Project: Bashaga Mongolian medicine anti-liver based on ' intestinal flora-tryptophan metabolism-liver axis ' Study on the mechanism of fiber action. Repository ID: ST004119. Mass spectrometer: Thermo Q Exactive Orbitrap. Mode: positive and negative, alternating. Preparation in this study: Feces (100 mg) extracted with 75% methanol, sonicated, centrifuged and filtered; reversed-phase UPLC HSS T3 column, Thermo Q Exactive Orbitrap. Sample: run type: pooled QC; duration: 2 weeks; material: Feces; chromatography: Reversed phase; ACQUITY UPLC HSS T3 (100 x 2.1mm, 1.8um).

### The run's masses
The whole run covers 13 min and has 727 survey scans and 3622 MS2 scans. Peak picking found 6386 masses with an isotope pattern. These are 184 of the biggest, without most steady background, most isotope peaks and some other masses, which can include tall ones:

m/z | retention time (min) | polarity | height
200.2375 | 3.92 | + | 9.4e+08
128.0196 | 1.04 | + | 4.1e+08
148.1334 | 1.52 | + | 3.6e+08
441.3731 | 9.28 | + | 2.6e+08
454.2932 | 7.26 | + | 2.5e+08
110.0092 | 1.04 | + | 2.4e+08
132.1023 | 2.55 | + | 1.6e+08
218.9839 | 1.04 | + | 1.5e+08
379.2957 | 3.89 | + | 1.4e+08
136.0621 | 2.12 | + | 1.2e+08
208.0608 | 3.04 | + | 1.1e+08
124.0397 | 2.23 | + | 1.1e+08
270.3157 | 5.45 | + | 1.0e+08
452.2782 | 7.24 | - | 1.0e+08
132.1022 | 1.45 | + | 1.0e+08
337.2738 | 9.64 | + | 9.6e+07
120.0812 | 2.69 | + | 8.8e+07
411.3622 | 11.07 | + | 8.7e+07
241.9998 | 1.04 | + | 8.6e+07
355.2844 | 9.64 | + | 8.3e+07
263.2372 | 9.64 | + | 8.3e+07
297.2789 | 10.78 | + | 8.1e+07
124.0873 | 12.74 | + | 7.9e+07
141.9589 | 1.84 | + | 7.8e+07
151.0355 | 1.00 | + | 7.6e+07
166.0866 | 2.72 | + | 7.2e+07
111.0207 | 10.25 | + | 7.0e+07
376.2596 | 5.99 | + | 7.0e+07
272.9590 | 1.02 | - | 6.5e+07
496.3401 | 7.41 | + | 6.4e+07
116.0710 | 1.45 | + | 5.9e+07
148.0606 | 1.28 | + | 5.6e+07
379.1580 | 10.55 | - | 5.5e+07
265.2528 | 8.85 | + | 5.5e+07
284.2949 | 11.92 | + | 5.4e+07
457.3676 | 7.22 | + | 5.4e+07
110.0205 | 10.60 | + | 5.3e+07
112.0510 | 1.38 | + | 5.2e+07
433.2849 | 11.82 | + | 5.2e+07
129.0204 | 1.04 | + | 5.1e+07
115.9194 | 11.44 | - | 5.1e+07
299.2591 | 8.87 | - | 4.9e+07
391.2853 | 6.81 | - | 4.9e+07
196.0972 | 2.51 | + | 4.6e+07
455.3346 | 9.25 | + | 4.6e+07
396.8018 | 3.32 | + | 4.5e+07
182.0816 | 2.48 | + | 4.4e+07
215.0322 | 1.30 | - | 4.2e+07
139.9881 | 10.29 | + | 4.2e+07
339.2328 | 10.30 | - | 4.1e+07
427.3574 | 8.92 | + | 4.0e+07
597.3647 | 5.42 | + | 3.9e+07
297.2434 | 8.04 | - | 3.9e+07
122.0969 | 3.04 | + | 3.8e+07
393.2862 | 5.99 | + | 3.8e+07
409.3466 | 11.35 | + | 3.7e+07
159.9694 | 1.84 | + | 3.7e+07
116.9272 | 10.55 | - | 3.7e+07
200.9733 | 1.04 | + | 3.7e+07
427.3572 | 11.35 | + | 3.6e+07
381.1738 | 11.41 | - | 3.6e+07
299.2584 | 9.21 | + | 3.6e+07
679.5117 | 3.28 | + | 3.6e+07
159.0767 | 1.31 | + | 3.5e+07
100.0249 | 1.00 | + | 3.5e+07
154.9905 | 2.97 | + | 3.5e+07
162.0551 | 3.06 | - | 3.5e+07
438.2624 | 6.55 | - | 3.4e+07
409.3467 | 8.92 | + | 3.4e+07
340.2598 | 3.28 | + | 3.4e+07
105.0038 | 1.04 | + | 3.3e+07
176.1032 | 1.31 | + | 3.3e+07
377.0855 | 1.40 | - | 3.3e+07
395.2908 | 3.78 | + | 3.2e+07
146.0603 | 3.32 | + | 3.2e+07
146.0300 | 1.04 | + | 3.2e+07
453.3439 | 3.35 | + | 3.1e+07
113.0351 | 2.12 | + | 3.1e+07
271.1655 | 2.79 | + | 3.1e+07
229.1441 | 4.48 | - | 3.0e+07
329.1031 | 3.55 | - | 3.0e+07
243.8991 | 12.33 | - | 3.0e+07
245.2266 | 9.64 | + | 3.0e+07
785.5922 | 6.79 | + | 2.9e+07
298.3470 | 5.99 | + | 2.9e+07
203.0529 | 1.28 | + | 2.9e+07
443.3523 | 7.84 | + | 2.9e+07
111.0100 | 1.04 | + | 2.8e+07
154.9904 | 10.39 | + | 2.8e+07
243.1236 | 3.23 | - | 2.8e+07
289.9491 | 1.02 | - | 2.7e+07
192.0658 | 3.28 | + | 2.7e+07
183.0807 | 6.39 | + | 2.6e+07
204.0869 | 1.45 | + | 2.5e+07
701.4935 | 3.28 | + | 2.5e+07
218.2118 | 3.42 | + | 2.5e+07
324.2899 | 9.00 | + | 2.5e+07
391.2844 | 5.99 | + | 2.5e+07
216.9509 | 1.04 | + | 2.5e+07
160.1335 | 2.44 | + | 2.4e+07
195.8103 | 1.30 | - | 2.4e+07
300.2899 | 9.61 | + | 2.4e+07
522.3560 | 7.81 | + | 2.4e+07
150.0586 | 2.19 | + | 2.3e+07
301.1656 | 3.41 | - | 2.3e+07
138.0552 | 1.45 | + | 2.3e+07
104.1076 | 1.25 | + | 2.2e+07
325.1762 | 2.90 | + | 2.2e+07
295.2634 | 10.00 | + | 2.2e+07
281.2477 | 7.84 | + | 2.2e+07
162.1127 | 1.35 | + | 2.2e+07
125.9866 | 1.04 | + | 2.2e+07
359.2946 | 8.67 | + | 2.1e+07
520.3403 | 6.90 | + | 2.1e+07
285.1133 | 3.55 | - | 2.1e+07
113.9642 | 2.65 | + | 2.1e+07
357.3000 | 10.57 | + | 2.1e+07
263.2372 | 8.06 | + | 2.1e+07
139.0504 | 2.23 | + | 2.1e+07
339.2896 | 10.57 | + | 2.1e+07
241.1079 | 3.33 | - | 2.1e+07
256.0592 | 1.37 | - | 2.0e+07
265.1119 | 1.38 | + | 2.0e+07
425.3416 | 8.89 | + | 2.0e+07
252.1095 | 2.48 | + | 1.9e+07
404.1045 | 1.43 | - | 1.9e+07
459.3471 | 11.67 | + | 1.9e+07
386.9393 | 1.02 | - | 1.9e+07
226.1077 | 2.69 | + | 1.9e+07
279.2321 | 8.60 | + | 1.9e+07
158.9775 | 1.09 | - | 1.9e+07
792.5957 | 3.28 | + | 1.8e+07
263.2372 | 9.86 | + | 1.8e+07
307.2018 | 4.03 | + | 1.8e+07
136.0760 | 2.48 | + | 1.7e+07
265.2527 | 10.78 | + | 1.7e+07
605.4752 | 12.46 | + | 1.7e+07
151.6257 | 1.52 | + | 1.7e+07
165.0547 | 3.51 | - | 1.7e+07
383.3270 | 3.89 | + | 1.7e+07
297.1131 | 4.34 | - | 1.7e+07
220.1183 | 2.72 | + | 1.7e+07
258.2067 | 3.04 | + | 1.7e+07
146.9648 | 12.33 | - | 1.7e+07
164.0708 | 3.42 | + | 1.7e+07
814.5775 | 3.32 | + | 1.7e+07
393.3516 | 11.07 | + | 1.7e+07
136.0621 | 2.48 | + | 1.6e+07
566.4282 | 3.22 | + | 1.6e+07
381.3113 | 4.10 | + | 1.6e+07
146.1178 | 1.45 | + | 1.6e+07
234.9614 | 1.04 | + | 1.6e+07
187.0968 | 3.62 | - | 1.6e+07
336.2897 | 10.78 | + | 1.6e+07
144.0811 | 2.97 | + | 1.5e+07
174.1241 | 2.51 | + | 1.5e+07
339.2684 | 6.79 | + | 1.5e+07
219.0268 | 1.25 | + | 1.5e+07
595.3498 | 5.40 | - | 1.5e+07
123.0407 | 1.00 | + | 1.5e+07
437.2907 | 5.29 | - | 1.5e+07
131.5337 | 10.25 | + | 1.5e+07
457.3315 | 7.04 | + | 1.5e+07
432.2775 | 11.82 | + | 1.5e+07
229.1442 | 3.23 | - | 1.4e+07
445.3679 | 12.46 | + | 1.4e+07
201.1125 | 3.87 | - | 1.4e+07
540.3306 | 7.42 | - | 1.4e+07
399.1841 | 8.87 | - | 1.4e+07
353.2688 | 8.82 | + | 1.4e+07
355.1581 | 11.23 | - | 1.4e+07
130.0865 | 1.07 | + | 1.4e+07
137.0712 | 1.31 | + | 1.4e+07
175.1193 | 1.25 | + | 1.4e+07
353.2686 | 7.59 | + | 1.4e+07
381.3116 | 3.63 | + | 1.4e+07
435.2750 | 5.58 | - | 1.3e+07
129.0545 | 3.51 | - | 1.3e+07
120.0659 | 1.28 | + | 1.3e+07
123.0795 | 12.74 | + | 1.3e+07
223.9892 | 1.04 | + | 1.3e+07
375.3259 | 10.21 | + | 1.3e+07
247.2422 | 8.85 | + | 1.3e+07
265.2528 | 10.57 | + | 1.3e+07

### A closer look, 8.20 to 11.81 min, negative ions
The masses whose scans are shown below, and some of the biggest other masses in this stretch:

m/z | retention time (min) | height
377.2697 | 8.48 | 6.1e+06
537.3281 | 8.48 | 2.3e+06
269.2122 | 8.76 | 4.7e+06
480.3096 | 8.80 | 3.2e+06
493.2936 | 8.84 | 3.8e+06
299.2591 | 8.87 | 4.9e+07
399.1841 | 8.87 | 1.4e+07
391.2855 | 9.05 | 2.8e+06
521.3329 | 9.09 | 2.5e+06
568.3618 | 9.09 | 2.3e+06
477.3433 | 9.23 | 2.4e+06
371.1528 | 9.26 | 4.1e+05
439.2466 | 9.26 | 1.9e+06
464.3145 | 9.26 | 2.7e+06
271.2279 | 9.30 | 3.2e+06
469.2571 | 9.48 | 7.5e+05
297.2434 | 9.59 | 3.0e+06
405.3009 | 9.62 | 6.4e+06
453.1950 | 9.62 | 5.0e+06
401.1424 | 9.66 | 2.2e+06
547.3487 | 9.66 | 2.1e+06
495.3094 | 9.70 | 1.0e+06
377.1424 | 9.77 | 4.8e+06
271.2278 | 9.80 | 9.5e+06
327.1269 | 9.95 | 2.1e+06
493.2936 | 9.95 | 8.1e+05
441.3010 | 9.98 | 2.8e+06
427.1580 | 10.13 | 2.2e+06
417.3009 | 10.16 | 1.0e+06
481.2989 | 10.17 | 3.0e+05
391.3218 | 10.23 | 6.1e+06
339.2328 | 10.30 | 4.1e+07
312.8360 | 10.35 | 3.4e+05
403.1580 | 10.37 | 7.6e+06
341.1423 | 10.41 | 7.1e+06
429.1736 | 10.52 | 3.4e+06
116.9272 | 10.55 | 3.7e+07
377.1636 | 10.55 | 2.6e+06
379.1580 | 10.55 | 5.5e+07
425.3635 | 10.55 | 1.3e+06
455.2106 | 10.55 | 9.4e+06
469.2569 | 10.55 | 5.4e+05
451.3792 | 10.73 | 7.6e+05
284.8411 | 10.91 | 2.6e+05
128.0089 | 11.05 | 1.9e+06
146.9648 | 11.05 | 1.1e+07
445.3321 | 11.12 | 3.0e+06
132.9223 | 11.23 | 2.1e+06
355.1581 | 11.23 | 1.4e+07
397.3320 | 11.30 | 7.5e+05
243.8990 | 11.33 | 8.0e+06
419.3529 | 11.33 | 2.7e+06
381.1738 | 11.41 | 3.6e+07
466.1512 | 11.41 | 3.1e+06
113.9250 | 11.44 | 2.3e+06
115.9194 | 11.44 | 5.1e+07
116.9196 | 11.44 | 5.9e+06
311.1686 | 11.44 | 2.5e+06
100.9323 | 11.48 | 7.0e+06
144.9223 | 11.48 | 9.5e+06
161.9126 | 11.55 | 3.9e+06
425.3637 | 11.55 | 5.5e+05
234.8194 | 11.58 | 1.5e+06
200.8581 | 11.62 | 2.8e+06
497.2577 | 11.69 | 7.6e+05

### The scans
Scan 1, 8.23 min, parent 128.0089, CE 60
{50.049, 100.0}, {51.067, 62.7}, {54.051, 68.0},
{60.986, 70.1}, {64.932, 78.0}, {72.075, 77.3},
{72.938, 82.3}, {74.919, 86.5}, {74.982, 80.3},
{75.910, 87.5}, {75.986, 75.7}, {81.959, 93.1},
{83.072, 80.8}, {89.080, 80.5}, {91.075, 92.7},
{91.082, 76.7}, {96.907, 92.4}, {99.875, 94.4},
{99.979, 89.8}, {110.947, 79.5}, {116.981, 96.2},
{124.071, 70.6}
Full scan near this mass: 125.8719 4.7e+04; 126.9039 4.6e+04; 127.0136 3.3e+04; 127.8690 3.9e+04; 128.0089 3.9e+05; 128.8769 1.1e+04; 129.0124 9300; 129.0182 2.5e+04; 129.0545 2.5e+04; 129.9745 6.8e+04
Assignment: Likely inorganic or metal-containing ion.

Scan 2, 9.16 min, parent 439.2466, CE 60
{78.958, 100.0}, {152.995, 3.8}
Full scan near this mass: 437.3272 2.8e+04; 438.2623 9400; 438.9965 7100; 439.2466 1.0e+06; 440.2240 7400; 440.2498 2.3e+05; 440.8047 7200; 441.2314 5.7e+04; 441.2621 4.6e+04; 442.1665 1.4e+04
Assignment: Ion formula probably C20H40O8P-. A better scan would help confirm this.

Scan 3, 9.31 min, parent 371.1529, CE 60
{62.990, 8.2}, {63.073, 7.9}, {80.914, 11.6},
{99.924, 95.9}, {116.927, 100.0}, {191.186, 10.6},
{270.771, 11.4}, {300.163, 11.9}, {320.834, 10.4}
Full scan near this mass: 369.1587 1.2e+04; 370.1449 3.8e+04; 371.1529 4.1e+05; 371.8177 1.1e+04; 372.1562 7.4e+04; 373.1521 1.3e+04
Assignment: Ion formula probably C19H20FN4O3-. Much of the strong signal is not assigned to this ion.

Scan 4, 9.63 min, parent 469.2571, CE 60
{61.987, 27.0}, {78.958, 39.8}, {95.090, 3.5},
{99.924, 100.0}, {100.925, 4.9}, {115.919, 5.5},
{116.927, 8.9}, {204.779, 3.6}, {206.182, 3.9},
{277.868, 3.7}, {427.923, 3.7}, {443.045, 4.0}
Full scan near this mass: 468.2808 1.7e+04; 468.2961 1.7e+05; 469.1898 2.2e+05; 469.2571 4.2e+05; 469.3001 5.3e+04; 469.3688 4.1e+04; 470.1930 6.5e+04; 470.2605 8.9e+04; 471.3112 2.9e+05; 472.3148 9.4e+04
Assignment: Ion formula probably C21H42O9P-. A better scan would help confirm this. Much of the strong signal is not assigned to this ion.

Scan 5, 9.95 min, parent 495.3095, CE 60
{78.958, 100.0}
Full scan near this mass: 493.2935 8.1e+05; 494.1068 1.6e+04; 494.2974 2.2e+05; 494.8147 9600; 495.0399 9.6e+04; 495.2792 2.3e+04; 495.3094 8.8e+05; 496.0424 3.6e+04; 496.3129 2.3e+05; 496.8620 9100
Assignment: Ion formula probably C24H48O8P-. A better scan would help confirm this.

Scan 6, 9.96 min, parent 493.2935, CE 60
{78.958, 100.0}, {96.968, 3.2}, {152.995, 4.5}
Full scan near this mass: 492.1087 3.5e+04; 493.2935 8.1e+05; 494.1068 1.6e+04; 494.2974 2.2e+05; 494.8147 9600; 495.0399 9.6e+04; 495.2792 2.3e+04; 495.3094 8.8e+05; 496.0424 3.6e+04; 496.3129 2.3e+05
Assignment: Ion formula probably C24H46O8P-. A better scan would help confirm this.

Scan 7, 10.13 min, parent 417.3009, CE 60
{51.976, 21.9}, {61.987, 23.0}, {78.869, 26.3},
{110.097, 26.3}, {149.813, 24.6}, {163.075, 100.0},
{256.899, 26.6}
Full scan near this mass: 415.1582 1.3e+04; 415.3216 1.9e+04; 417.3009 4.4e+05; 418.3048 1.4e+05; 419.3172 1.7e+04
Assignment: Ion formula probably C26H41O4-. A better scan would help confirm this. Much of the strong signal is not assigned to this ion.

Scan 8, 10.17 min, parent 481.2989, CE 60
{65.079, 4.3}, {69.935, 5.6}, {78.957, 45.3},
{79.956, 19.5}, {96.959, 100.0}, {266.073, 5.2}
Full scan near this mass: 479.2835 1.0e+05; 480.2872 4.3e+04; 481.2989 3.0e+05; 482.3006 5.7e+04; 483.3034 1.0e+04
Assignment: The ion is C27H45O5S-. A better scan would help confirm this.

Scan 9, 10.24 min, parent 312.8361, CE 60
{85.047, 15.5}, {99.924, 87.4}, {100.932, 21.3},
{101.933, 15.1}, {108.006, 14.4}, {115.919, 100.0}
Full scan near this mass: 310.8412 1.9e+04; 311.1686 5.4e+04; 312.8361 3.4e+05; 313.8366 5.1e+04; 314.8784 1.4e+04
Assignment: Likely inorganic or metal-containing ion.

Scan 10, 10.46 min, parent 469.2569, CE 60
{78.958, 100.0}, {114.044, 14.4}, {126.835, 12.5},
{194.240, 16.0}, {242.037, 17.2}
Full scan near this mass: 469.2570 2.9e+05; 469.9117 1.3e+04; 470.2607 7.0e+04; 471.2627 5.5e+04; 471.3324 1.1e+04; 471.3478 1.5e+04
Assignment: Ion formula probably C21H42O9P-.

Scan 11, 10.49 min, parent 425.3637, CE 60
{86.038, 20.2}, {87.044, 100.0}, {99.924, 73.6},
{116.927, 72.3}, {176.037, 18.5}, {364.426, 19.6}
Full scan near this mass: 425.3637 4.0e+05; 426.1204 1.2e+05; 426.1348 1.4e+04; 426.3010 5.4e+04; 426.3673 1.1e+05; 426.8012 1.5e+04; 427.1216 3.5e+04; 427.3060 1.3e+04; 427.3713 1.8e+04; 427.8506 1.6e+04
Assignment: Ion formula probably C26H49O4-. A better scan would help confirm this. Much of the strong signal is not assigned to this ion.

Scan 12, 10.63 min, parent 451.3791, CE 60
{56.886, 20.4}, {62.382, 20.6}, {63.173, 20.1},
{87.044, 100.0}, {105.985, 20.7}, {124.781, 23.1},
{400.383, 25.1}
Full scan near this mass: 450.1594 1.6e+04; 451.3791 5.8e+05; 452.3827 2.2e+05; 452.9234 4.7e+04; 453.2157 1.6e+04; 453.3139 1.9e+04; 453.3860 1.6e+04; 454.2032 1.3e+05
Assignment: Ion formula probably C28H51O4-. A better scan would help confirm this. Much of the strong signal is not assigned to this ion.

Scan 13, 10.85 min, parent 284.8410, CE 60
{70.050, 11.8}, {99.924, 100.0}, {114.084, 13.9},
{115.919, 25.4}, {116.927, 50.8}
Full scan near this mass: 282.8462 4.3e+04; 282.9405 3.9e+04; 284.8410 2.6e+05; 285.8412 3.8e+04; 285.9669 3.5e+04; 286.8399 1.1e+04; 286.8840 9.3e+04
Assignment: Likely inorganic or metal-containing ion.

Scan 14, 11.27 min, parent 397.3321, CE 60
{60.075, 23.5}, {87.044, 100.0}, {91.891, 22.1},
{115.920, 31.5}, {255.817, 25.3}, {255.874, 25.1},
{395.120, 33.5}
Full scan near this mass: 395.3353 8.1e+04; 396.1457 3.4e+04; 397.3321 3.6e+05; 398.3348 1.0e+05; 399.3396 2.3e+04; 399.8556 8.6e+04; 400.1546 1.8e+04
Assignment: Ion formula probably C24H45O4-. A better scan would help confirm this. Much of the strong signal is not assigned to this ion.

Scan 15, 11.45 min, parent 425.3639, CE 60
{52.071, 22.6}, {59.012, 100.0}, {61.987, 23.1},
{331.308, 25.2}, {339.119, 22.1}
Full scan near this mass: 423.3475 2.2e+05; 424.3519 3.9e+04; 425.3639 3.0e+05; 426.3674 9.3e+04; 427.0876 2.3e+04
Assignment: Ion formula probably C26H49O4-. Much of the strong signal is not assigned to this ion.

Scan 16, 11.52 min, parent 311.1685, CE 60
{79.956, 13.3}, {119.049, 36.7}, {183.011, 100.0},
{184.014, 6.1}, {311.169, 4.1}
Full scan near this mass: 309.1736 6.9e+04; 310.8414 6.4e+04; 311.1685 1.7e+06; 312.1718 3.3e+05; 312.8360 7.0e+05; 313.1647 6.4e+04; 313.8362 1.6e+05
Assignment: The ion is C17H27O3S-. A better scan would help confirm this.

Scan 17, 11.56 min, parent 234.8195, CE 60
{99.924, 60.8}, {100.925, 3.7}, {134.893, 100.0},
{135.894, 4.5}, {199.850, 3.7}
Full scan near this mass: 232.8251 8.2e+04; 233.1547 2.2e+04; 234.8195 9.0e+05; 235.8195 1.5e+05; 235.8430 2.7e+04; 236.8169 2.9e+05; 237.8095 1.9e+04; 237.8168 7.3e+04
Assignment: Likely inorganic or metal-containing ion.

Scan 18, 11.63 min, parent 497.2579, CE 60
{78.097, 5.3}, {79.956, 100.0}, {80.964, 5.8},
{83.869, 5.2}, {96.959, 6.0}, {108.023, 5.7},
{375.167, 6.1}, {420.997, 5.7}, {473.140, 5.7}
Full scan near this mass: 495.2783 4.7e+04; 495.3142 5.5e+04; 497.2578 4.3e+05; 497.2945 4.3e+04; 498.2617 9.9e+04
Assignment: Ion formula probably C26H41O7S-. A better scan would help confirm this.

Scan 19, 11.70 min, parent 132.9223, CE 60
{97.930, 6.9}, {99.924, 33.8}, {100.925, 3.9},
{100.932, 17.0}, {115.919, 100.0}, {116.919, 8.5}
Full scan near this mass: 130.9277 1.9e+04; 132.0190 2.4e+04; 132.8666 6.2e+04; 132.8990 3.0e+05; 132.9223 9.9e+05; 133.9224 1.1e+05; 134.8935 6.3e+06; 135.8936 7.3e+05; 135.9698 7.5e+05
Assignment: Likely inorganic or metal-containing ion.

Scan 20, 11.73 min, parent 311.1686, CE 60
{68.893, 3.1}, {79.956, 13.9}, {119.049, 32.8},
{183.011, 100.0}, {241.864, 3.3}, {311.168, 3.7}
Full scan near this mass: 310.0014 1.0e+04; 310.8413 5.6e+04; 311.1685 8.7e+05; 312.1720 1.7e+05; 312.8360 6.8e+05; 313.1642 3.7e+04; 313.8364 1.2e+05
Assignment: The ion is C17H27O3S-. A better scan would help confirm this.

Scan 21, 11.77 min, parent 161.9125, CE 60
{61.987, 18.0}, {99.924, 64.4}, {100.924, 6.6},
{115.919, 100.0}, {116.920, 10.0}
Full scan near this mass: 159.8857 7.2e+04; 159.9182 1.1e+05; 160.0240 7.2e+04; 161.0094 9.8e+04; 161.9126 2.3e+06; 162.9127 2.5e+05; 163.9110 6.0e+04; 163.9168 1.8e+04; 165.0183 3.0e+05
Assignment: Likely inorganic or metal-containing ion.

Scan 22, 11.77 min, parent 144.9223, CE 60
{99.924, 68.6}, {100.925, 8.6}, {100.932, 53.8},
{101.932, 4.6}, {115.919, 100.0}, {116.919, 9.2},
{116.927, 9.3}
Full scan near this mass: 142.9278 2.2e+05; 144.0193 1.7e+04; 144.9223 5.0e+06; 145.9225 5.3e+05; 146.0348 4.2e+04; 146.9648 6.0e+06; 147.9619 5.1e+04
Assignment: Likely inorganic or metal-containing ion.

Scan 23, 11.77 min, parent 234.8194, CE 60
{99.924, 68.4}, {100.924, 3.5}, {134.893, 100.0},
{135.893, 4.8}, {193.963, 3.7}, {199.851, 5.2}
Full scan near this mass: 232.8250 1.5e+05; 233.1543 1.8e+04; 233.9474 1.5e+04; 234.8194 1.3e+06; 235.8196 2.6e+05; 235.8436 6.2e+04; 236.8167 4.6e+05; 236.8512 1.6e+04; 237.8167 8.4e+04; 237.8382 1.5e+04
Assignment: Likely inorganic or metal-containing ion.

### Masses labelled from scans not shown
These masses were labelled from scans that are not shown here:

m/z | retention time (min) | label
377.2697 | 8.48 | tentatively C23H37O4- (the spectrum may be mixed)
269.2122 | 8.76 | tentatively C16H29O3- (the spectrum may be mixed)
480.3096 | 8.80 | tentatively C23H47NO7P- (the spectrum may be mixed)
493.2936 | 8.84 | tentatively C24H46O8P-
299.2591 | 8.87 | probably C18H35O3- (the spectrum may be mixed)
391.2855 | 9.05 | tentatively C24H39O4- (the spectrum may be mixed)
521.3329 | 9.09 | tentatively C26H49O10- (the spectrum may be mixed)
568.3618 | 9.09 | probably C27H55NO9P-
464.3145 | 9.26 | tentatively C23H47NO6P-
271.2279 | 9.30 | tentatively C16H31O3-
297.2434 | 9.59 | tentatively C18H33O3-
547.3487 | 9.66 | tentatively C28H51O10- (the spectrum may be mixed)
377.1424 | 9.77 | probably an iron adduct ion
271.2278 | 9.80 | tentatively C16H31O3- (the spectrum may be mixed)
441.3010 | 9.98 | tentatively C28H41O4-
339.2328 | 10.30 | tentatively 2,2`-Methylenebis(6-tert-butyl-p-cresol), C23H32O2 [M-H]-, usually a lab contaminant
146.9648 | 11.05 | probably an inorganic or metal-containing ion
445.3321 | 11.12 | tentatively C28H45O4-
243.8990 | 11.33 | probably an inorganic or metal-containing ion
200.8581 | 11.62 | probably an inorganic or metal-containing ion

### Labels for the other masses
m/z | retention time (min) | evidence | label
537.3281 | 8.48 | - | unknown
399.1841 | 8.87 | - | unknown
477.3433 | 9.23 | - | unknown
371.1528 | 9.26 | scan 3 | tentatively C19H20FN4O3- (the spectrum may be mixed)
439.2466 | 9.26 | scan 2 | tentatively C20H40O8P-
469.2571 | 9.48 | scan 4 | tentatively C21H42O9P- (the spectrum may be mixed)
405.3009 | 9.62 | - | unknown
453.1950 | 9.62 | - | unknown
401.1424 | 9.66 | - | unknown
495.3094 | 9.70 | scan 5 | tentatively C24H48O8P-
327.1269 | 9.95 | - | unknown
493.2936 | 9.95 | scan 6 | tentatively C24H46O8P-
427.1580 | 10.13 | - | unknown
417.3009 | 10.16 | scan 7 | tentatively C26H41O4- (the spectrum may be mixed)
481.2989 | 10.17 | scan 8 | probably C27H45O5S-
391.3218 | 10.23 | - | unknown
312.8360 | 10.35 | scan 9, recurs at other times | probably an inorganic or metal-containing ion (perhaps background, or a peak's tail)
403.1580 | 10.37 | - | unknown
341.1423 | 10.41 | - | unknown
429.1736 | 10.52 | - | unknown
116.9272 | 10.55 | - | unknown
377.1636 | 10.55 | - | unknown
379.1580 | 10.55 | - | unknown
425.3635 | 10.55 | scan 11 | tentatively C26H49O4- (the spectrum may be mixed)
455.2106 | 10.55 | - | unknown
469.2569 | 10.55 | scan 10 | tentatively C21H42O9P-
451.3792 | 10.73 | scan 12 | tentatively C28H51O4- (the spectrum may be mixed)
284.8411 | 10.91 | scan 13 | probably an inorganic or metal-containing ion
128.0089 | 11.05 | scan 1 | probably an inorganic or metal-containing ion
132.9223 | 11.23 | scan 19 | probably an inorganic or metal-containing ion
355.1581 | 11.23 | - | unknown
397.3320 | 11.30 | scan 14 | tentatively C24H45O4- (the spectrum may be mixed)
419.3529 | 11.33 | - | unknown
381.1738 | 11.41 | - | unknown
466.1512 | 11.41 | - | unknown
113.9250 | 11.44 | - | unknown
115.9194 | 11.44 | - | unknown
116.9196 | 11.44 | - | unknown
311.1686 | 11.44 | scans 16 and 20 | probably C17H27O3S-
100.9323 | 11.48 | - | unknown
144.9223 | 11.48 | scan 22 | probably an inorganic or metal-containing ion
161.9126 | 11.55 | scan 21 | probably an inorganic or metal-containing ion
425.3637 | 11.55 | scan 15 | tentatively C26H49O4- (the spectrum may be mixed)
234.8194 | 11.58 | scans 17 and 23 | probably an inorganic or metal-containing ion
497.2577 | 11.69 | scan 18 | tentatively C26H41O7S-